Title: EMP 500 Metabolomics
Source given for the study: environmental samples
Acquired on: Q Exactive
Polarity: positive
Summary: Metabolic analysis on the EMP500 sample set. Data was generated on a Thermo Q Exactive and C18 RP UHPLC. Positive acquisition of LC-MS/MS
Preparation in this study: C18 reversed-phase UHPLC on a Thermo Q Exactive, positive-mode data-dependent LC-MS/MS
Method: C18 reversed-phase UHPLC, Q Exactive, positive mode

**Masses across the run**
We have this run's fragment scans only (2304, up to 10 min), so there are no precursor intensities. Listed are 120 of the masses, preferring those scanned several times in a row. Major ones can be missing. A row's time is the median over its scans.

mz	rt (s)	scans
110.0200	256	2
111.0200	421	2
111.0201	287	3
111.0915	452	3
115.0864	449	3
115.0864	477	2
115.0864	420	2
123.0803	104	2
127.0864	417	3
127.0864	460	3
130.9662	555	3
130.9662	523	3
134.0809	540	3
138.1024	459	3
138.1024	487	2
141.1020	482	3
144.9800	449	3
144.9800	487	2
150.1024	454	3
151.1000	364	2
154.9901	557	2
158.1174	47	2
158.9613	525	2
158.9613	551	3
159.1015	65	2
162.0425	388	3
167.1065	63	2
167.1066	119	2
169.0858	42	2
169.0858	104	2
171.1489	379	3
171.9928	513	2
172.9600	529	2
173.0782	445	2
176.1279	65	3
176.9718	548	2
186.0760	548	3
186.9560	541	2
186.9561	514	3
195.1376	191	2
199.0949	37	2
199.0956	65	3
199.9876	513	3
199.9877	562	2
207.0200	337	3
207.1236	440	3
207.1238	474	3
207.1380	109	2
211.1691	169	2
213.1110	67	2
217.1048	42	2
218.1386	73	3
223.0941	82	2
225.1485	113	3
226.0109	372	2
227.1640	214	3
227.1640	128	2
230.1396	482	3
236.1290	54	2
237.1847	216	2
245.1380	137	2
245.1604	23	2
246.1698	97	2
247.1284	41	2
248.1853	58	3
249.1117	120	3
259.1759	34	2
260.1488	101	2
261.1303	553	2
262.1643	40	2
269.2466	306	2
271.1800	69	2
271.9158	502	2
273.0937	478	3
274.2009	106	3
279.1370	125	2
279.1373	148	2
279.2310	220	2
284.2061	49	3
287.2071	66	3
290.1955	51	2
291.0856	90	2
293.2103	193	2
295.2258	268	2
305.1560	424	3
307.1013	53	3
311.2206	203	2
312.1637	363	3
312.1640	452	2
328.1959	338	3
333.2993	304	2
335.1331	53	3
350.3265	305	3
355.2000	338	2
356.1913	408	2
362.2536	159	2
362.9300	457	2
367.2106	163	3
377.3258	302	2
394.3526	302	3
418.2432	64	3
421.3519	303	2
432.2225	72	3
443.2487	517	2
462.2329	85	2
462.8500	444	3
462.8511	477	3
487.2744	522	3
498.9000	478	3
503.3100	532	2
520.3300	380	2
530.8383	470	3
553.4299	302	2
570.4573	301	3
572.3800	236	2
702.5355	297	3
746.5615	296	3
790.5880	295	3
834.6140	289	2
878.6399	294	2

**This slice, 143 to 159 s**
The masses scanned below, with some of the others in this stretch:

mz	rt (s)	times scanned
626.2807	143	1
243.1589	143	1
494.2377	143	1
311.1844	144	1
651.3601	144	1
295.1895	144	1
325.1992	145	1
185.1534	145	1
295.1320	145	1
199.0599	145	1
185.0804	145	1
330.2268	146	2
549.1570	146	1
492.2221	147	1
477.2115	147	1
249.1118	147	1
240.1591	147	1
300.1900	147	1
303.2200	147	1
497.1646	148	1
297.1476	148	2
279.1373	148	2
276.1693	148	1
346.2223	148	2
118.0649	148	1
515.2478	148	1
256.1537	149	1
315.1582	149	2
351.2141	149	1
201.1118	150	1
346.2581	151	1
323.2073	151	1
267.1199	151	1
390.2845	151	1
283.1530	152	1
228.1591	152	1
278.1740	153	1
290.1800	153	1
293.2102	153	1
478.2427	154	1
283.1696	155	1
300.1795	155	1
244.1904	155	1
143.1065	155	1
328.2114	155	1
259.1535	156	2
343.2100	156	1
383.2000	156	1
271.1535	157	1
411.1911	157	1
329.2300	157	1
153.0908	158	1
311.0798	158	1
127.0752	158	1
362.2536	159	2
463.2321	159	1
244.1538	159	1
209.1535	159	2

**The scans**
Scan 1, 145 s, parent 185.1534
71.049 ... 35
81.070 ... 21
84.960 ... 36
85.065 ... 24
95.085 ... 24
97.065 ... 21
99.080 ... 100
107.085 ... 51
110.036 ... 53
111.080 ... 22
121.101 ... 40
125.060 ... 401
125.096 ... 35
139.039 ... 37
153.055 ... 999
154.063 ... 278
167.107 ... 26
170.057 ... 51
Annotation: The ion is C11H21O2+. This scan alone may not settle the call. Much of the strong signal is not assigned to this ion.

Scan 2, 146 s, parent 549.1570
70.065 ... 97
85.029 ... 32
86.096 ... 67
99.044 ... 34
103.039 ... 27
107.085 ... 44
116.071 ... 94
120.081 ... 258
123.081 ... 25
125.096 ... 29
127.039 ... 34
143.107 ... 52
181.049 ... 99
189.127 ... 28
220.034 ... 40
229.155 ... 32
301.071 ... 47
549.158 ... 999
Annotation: Low-mass fragments fit 143.107 C8H15O2+, 127.039 C6H7O3+, 125.096 C8H13O+, 123.081 C8H11O+, 120.081 C8H10N+, 116.071 C5H10NO2+, 107.085 C8H11+, 103.039 C4H7O3+, 99.044 C5H7O2+, 86.096 C5H12N+, 85.029 C4H5O2+, 70.065 C4H8N+. Commonly read as 120.081 (phenylalanine immonium), 86.096 (leucine or isoleucine immonium), 70.065 (proline immonium), though other structures fit. No confident formula. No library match.

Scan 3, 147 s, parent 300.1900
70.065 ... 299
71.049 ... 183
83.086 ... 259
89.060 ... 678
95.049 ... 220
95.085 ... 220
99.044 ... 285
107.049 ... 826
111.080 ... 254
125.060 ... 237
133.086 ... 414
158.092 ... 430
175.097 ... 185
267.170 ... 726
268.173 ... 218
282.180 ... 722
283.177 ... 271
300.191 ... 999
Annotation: Mass differences fit H2O to 282.180. Ranked ion formulas (unconfirmed): C14H26N3O4+, score 0.74. If right, neutral C14H25N3O4, [M+H]+. Under C14H26N3O4+: fragments: 282.180 C14H24N3O3+, 175.097 C8H15O4+, 158.092 C6H12N3O2+, 125.060 C7H9O2+, 111.080 C7H11O+, 107.049 C7H7O+, 99.044 C5H7O2+, 95.085 C7H11+, 95.049 C6H7O+, 83.086 C6H11+, 71.049 C4H7O+, 70.065 C4H8N+. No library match.

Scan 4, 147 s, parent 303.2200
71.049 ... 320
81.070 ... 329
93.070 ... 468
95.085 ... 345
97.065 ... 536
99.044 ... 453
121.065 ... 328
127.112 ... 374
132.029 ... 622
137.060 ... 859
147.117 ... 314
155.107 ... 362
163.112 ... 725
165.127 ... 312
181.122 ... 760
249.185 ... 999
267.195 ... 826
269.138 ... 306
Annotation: Low-mass fragments fit 127.112 C8H15O+, 99.044 C5H7O2+, 97.065 C6H9O+, 95.085 C7H11+, 93.070 C7H9+, 81.070 C6H9+, 71.049 C4H7O+. No confident formula. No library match.

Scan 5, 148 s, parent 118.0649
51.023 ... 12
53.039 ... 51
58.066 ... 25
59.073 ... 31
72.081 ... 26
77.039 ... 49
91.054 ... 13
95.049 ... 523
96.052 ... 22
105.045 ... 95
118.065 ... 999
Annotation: Tentative composition C8H8N+.

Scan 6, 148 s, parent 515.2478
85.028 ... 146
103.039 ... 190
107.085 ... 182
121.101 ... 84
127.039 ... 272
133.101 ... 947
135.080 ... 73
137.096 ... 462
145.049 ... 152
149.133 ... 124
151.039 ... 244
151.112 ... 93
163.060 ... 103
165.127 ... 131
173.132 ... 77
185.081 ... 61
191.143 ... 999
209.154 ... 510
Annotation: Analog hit: a known compound | CC1=C(C=CC(C)OC2OC(CO)C(O)C(O)C2OC2OCC(O)(CO)C2O)C(C)(C)CC(=O)C1 | [M+H]+ | delta +12.0000 | +C. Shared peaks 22, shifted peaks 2. So [M+H]+ of C25H38O11. The link is tentative.
Fragment ions: 85.028 C4H5O2+; 107.085 C8H11+; 121.101 C9H13+; 133.101 C10H13+; 135.080 C9H11O+; 137.096 C9H13O+; 145.049 C6H9O4+; 149.133 C11H17+; 151.112 C10H15O+; 173.132 C13H17+; 191.143 C13H19O+; 209.154 C13H21O2+

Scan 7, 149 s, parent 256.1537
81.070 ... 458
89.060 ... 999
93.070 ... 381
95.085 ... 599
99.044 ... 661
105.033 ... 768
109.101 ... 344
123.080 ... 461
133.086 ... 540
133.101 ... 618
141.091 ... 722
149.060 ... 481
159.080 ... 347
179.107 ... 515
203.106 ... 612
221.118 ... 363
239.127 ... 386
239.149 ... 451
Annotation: The ion is C13H22NO4+. This scan alone may not settle the call. (p = 0.97).
Fragment ions: 81.070 C6H9+; 89.060 C4H9O2+; 93.070 C7H9+; 95.085 C7H11+; 99.044 C5H7O2+; 105.033 C7H5O+; 109.101 C8H13+; 123.080 C8H11O+; 133.086 C6H13O3+; 133.101 C10H13+; 141.091 C8H13O2+; 159.080 C11H11O+; 179.107 C11H15O2+ (C2H7NO2 lost); 203.106 C13H15O2+ (2 H2O + NH3 lost); 221.118 C13H17O3+ (H2O + NH3 lost); 239.127 C13H19O4+ (NH3 lost)

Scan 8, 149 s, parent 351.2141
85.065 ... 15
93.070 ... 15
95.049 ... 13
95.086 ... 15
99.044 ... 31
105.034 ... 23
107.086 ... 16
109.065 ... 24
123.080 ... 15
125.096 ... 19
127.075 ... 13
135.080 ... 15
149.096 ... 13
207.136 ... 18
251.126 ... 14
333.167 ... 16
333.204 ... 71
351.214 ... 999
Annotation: Mass differences fit H2O to 333.204. Low-mass fragments fit 149.096 C10H13O+, 135.080 C9H11O+, 127.075 C7H11O2+, 125.096 C8H13O+, 123.080 C8H11O+, 109.065 C7H9O+, 107.086 C8H11+, 99.044 C5H7O2+, 95.086 C7H11+, 95.049 C6H7O+, 93.070 C7H9+, 85.065 C5H9O+. No confident formula. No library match.

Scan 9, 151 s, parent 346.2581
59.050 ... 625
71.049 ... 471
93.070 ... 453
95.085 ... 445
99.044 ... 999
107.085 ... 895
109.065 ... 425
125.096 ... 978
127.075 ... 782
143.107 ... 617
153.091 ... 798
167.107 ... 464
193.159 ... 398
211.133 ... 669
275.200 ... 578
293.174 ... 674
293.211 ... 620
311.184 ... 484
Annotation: C18H36NO5+; most likely C18H32O5 as [M+NH4]+. No structure assigned. (p = 0.79).
Fragment ions: 59.050 C3H7O+; 71.049 C4H7O+; 93.070 C7H9+; 95.085 C7H11+; 99.044 C5H7O2+; 107.085 C8H11+; 109.065 C7H9O+; 125.096 C8H13O+; 127.075 C7H11O2+; 143.107 C8H15O2+; 153.091 C9H13O2+; 167.107 C10H15O2+; 275.200 C18H27O2+; 293.211 C18H29O3+ (2 H2O + NH3 lost)

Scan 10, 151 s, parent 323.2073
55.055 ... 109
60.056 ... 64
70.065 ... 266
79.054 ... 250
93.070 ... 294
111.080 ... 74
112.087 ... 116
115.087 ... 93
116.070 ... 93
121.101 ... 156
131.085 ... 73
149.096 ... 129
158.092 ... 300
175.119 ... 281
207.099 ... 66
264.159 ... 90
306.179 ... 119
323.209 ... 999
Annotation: C16H27N4O3+; most likely C16H26N4O3 as [M+H]+. No structure assigned. (p = 0.90).
Fragment ions: 55.055 C4H7+; 70.065 C4H8N+; 79.054 C6H7+; 93.070 C7H9+; 111.080 C7H11O+; 112.087 C5H10N3+; 115.087 C5H11N2O+; 116.070 C5H10NO2+; 121.101 C9H13+; 131.085 C10H11+; 149.096 C10H13O+; 158.092 C6H12N3O2+; 175.119 C6H15N4O2+; 207.099 C10H13N3O2+•; 264.159 C15H22NO3+ (CH5N3 lost); 323.209 precursor

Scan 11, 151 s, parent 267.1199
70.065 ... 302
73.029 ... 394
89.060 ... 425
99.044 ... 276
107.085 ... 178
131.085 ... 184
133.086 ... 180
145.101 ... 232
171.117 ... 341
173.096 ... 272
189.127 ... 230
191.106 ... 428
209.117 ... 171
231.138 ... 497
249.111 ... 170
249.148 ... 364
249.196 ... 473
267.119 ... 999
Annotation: Low-mass fragments fit 133.086 C6H13O3+, 131.085 C10H11+, 107.085 C8H11+, 99.044 C5H7O2+, 89.060 C4H9O2+, 73.029 C3H5O2+, 70.065 C4H8N+. Commonly read as 133.086 (polyethylene glycol unit), 89.060 (polyethylene glycol unit), 70.065 (proline immonium), though other structures fit. No confident formula. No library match.

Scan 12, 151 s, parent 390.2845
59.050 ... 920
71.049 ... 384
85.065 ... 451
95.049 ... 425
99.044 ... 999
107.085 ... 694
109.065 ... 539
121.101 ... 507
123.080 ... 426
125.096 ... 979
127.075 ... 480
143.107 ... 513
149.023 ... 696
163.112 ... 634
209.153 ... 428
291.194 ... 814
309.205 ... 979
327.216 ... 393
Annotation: Tentative composition C20H40NO6+. This scan alone may not settle the call. (p = 0.77).
Fragment ions: 59.050 C3H7O+; 71.049 C4H7O+; 85.065 C5H9O+; 95.049 C6H7O+; 99.044 C5H7O2+; 107.085 C8H11+; 109.065 C7H9O+; 121.101 C9H13+; 123.080 C8H11O+; 125.096 C8H13O+; 127.075 C7H11O2+; 143.107 C8H15O2+; 149.023 C8H5O3+; 163.112 C11H15O+; 209.153 C13H21O2+; 291.194 C18H27O3+; 309.205 C18H29O4+; 327.216 C18H31O5+

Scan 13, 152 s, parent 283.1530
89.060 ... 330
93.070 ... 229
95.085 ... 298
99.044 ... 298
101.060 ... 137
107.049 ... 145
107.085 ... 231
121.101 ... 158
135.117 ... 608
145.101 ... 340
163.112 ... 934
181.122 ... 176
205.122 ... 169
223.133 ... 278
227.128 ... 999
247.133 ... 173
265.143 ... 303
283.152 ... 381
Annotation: The ion is C15H23O5+. (p = 1.00).
Fragment ions: 89.060 C4H9O2+; 93.070 C7H9+; 95.085 C7H11+; 99.044 C5H7O2+; 101.060 C5H9O2+; 107.049 C7H7O+; 107.085 C8H11+; 121.101 C9H13+; 135.117 C10H15+; 145.101 C11H13+; 163.112 C11H15O+; 181.122 C11H17O2+; 205.122 C13H17O2+ (C2H6O3 lost); 223.133 C13H19O3+ (C2H4O2 lost); 227.128 C12H19O4+ (C3H4O lost); 247.133 C15H19O3+ (2 H2O lost); 265.143 C15H21O4+ (H2O lost); 283.152 precursor

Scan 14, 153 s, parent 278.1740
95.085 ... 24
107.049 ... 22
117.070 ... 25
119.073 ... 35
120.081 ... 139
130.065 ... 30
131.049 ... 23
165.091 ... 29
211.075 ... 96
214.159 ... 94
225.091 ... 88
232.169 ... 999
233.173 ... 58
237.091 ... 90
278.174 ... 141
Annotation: C16H24NO3+; most likely C16H23NO3 as [M+H]+. No structure assigned. (p = 0.97).
Fragment ions: 120.081 C8H10N+; 214.159 C15H20N+ (CH2O2 + H2O lost); 232.169 C15H22NO+ (CH2O2 lost); 278.174 precursor

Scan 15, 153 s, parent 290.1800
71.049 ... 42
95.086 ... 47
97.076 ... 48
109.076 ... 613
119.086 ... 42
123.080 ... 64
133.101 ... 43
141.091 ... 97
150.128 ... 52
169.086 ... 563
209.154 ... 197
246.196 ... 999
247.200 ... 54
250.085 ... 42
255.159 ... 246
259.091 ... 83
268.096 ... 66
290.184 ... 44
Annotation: Low-mass fragments fit 141.091 C8H13O2+. No confident formula. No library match.

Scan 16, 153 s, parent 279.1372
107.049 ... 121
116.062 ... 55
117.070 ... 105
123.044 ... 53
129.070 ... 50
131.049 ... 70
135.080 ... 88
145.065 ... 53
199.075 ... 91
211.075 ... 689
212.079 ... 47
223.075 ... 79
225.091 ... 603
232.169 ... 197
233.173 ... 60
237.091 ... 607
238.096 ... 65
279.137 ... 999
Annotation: The ion is C19H19O2+. May be an in-source fragment. (p = 0.96).
Fragment ions: 107.049 C7H7O+; 117.070 C9H9+; 123.044 C7H7O2+; 129.070 C10H9+; 131.049 C9H7O+; 135.080 C9H11O+; 145.065 C10H9O+; 199.075 C13H11O2+ (C6H8 lost); 211.075 C14H11O2+ (C5H8 lost); 223.075 C15H11O2+ (C4H8 lost); 225.091 C15H13O2+ (C4H6 lost); 237.091 C16H13O2+ (C3H6 lost); 279.137 precursor

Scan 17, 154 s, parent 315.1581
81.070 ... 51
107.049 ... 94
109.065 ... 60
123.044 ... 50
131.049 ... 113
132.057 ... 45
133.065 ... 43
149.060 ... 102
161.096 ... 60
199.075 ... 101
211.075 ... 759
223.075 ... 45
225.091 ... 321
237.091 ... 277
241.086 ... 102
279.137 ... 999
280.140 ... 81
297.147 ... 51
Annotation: The ion is C19H23O4+. (p = 1.00).
Fragment ions: 81.070 C6H9+; 107.049 C7H7O+; 109.065 C7H9O+; 123.044 C7H7O2+; 131.049 C9H7O+; 133.065 C9H9O+; 149.060 C9H9O2+; 161.096 C11H13O+; 199.075 C13H11O2+; 211.075 C14H11O2+; 225.091 C15H13O2+ (C4H10O2 lost); 237.091 C16H13O2+; 241.086 C15H13O3+ (C4H10O lost); 279.137 C19H19O2+ (2 H2O lost); 297.147 C19H21O3+ (H2O lost)

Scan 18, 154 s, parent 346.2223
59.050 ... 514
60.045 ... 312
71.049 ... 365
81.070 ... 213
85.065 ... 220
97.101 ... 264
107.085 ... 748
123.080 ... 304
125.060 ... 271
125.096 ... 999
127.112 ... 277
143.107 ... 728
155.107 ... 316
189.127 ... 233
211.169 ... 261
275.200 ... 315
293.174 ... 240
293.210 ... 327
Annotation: Tentative composition C17H32NO6+. (p = 0.88).
Fragment ions: 59.050 C3H7O+; 71.049 C4H7O+; 81.070 C6H9+; 85.065 C5H9O+; 97.101 C7H13+; 107.085 C8H11+; 123.080 C8H11O+; 125.060 C7H9O2+; 125.096 C8H13O+; 127.112 C8H15O+; 143.107 C8H15O2+; 155.107 C9H15O2+; 189.127 C13H17O+; 211.169 C13H23O2+; 293.174 C17H25O4+ (2 H2O + NH3 lost)

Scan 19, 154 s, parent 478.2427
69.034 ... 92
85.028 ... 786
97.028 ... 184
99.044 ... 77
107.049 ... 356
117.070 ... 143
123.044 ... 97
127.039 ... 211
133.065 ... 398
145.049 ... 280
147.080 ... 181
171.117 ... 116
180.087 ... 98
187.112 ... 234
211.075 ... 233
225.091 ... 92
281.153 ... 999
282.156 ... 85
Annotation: [M+NH4]+ of C25H32O8; a weak lead is Aceroside I, OCC1OC(Oc2ccc3cc2Oc2ccc(cc2)CCC(O)CCCC3)C(O)C(O)C1O or something close to it. (p = 0.52).
Possible structures for C25H32O8 [M+NH4]+ (probability): Aceroside I, OCC1OC(Oc2ccc3cc2Oc2ccc(cc2)CCC(O)CCCC3)C(O)C(O)C1O (0.20); Aceroside B1, OCC1OC(Oc2ccc3cc2Oc2ccc(cc2)CCCCC(O)CC3)C(O)C(O)C1O (0.10); OCC1OC(Oc2cc3ccc2Oc2ccc(cc2)CCC(O)CCCC3)C(O)C(O)C1O (0.03); not listed (0.67)
Fragment ions: 69.034 C4H5O+; 85.028 C4H5O2+; 97.028 C5H5O2+; 99.044 C5H7O2+; 107.049 C7H7O+; 117.070 C9H9+; 123.044 C7H7O2+; 127.039 C6H7O3+; 133.065 C9H9O+; 145.049 C6H9O4+; 147.080 C10H11O+; 171.117 C13H15+; 180.087 C6H14NO5+; 187.112 C13H15O+; 211.075 C14H11O2+; 225.091 C15H13O2+; 281.153 C19H21O2+

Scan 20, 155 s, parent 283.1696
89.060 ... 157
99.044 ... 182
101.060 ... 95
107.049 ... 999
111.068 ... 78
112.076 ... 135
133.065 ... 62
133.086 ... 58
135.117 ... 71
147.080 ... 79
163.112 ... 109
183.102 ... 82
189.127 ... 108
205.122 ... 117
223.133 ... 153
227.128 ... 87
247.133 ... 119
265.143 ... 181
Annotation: The ion is C19H23O2+. This scan alone may not settle the call. (p = 0.92).
Fragment ions: 99.044 C5H7O2+; 101.060 C5H9O2+; 107.049 C7H7O+; 133.065 C9H9O+; 135.117 C10H15+; 147.080 C10H11O+; 163.112 C11H15O+; 189.127 C13H17O+ (C6H6O lost); 205.122 C13H17O2+ (C6H6 lost)

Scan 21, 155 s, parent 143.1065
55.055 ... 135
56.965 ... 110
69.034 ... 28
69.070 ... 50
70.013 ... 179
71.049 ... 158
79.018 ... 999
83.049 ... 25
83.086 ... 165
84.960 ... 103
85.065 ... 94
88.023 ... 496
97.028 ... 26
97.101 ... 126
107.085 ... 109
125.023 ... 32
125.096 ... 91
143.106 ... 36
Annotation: C8H15O2+; most likely C8H14O2 as [M+H]+. No structure assigned. Much of the strong signal is not assigned to this ion.

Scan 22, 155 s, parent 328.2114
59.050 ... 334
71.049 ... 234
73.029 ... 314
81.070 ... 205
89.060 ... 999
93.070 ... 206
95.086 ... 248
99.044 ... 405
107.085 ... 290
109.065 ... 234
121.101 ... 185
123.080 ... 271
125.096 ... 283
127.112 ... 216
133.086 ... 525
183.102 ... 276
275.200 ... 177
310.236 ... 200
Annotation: Tentative composition C17H30NO5+. This scan alone may not settle the call. (p = 0.87).
Fragment ions: 59.050 C3H7O+; 71.049 C4H7O+; 73.029 C3H5O2+; 81.070 C6H9+; 93.070 C7H9+; 95.086 C7H11+; 99.044 C5H7O2+; 107.085 C8H11+; 109.065 C7H9O+; 121.101 C9H13+; 123.080 C8H11O+; 125.096 C8H13O+; 127.112 C8H15O+; 183.102 C10H15O3+

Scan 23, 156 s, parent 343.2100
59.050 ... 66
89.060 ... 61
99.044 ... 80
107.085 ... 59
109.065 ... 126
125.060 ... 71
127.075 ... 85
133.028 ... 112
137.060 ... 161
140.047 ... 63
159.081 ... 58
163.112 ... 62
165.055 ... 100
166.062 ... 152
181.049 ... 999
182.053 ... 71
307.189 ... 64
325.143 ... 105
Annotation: C18H31O6+; most likely C18H30O6 as [M+H]+. No structure assigned. This scan alone may not settle the call. (p = 0.76).
Fragment ions: 59.050 C3H7O+; 89.060 C4H9O2+; 99.044 C5H7O2+; 107.085 C8H11+; 109.065 C7H9O+; 125.060 C7H9O2+; 127.075 C7H11O2+; 133.028 C8H5O2+; 137.060 C8H9O2+; 159.081 C11H11O+; 163.112 C11H15O+; 165.055 C9H9O3+; 166.062 C9H10O3+•; 181.049 C9H9O4+

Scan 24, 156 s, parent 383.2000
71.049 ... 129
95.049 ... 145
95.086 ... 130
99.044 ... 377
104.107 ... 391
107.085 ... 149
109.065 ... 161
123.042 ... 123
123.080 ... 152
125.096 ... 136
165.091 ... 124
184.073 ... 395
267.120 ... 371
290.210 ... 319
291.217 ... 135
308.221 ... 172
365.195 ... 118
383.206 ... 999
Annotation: Low-mass fragments fit 125.096 C8H13O+, 109.065 C7H9O+, 107.085 C8H11+, 104.107 C5H14NO+, 99.044 C5H7O2+, 95.086 C7H11+, 95.049 C6H7O+, 71.049 C4H7O+. Commonly read as 104.107 (choline), though other structures fit. Ranked ion formulas (unconfirmed): C19H31N2O4S+, score 0.16. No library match.

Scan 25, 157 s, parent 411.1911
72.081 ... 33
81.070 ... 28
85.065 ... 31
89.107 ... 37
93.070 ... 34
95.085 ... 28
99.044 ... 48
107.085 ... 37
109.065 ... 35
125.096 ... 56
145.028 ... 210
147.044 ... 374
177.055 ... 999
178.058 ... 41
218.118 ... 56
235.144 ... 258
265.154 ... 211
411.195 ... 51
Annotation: [M+H]+ of C23H26N2O5; best candidate, uncertain: COc1cc(C=CC(=O)NCCCCNC(=O)C=Cc2ccc(O)cc2)ccc1O. (p = 0.70).
Possible structures for C23H26N2O5 [M+H]+ (probability): COc1cc(C=CC(=O)NCCCCNC(=O)C=Cc2ccc(O)cc2)ccc1O (0.70); Coumaroyl feruloylputrescine, COc1cc(C=CC(=O)N(CCCCN)C(=O)C=Cc2ccc(O)cc2)ccc1O (0.04); not listed (0.26)
Fragment ions: 99.044 C5H7O2+; 125.096 C8H13O+; 145.028 C9H5O2+; 147.044 C9H7O2+; 177.055 C10H9O3+; 218.118 C13H16NO2+; 235.144 C13H19N2O2+; 265.154 C14H21N2O3+; 411.195 precursor

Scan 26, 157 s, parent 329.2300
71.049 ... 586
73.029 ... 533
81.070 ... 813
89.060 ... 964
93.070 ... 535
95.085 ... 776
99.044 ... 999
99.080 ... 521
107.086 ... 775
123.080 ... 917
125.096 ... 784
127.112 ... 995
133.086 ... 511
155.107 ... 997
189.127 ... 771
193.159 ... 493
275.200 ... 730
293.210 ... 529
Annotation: C18H33O5+; most likely C18H32O5 as [M+H]+. No structure assigned. (p = 0.81).
Fragment ions: 71.049 C4H7O+; 73.029 C3H5O2+; 81.070 C6H9+; 93.070 C7H9+; 95.085 C7H11+; 99.044 C5H7O2+; 99.080 C6H11O+; 107.086 C8H11+; 123.080 C8H11O+; 125.096 C8H13O+; 127.112 C8H15O+; 155.107 C9H15O2+; 193.159 C13H21O+; 275.200 C18H27O2+ (3 H2O lost); 293.210 C18H29O3+ (2 H2O lost)

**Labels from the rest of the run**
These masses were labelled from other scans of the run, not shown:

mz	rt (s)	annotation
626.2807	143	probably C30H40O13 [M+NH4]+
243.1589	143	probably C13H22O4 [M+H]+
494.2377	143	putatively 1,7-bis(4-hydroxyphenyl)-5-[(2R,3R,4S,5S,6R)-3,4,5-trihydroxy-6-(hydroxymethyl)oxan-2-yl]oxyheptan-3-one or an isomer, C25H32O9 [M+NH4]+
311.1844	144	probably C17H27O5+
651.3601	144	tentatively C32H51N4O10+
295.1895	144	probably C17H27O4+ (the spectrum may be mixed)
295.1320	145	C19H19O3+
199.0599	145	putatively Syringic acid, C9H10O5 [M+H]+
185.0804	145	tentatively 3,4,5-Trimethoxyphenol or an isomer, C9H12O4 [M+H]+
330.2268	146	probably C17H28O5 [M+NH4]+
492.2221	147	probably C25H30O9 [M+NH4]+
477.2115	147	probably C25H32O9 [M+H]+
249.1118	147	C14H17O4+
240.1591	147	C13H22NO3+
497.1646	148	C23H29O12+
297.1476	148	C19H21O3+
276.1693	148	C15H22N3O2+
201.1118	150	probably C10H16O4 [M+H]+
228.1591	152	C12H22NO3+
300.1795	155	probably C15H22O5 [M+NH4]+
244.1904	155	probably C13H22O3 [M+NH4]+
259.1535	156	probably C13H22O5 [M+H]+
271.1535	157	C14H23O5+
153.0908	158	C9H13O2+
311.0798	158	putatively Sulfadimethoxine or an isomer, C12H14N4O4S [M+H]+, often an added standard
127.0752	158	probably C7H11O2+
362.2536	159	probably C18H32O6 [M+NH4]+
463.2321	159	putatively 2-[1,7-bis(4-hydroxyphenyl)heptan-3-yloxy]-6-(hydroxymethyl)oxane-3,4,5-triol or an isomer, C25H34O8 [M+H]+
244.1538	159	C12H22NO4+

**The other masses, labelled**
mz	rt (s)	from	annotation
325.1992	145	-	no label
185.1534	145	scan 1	probably C11H21O2+ (the spectrum may be mixed)
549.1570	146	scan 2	no label
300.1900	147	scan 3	no label
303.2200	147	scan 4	no label
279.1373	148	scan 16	C19H19O2+
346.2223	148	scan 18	tentatively C17H32NO6+
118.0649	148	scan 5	tentatively C8H8N+
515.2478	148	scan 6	probably C25H38O11 [M+H]+
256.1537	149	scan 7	probably C13H22NO4+
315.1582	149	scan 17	C19H23O4+
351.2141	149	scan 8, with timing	probably [M+Na]+ of the molecule that gives 346.2581 (C18H32O5)
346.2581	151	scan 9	probably C18H32O5 [M+NH4]+
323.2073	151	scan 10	probably C16H26N4O3 [M+H]+
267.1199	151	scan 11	no label
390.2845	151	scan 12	tentatively C20H40NO6+
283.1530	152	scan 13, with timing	probably [M+H]+ of the molecule that gives 300.1795 (C15H22O5)
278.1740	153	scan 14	probably C16H23NO3 [M+H]+
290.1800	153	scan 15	no label
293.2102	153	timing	probably [M+H-2H2O]+ of the molecule that gives 346.2581 (C18H32O5)
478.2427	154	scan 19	tentatively Aceroside I or an isomer, C25H32O8 [M+NH4]+
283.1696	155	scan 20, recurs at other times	probably C19H23O2+ (perhaps background, or a peak's tail)
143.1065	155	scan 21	probably C8H14O2 [M+H]+ (the spectrum may be mixed)
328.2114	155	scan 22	tentatively C17H30NO5+
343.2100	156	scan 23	probably C18H30O6 [M+H]+
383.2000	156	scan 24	no label
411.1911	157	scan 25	tentatively COc1cc(C=CC(=O)NCCCCNC(=O)C=Cc2ccc(O)cc2)ccc1O, C23H26N2O5 [M+H]+
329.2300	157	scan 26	probably C18H32O5 [M+H]+
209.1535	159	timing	probably [M+H-H2O]+ of the molecule that gives 244.1904 (C13H22O3)

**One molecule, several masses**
- At 151 s, 3 masses probably come from one molecule, C18H32O5: 346.2581 [M+NH4]+, 351.2141 [M+Na]+ and 293.2102 [M+H-2H2O]+.
- At 155 s, 2 masses probably come from one molecule, C15H22O5: 300.1795 [M+NH4]+ and 283.1530 [M+H]+.
- At 155 s, 2 masses probably come from one molecule, C13H22O3: 244.1904 [M+NH4]+ and 209.1535 [M+H-H2O]+.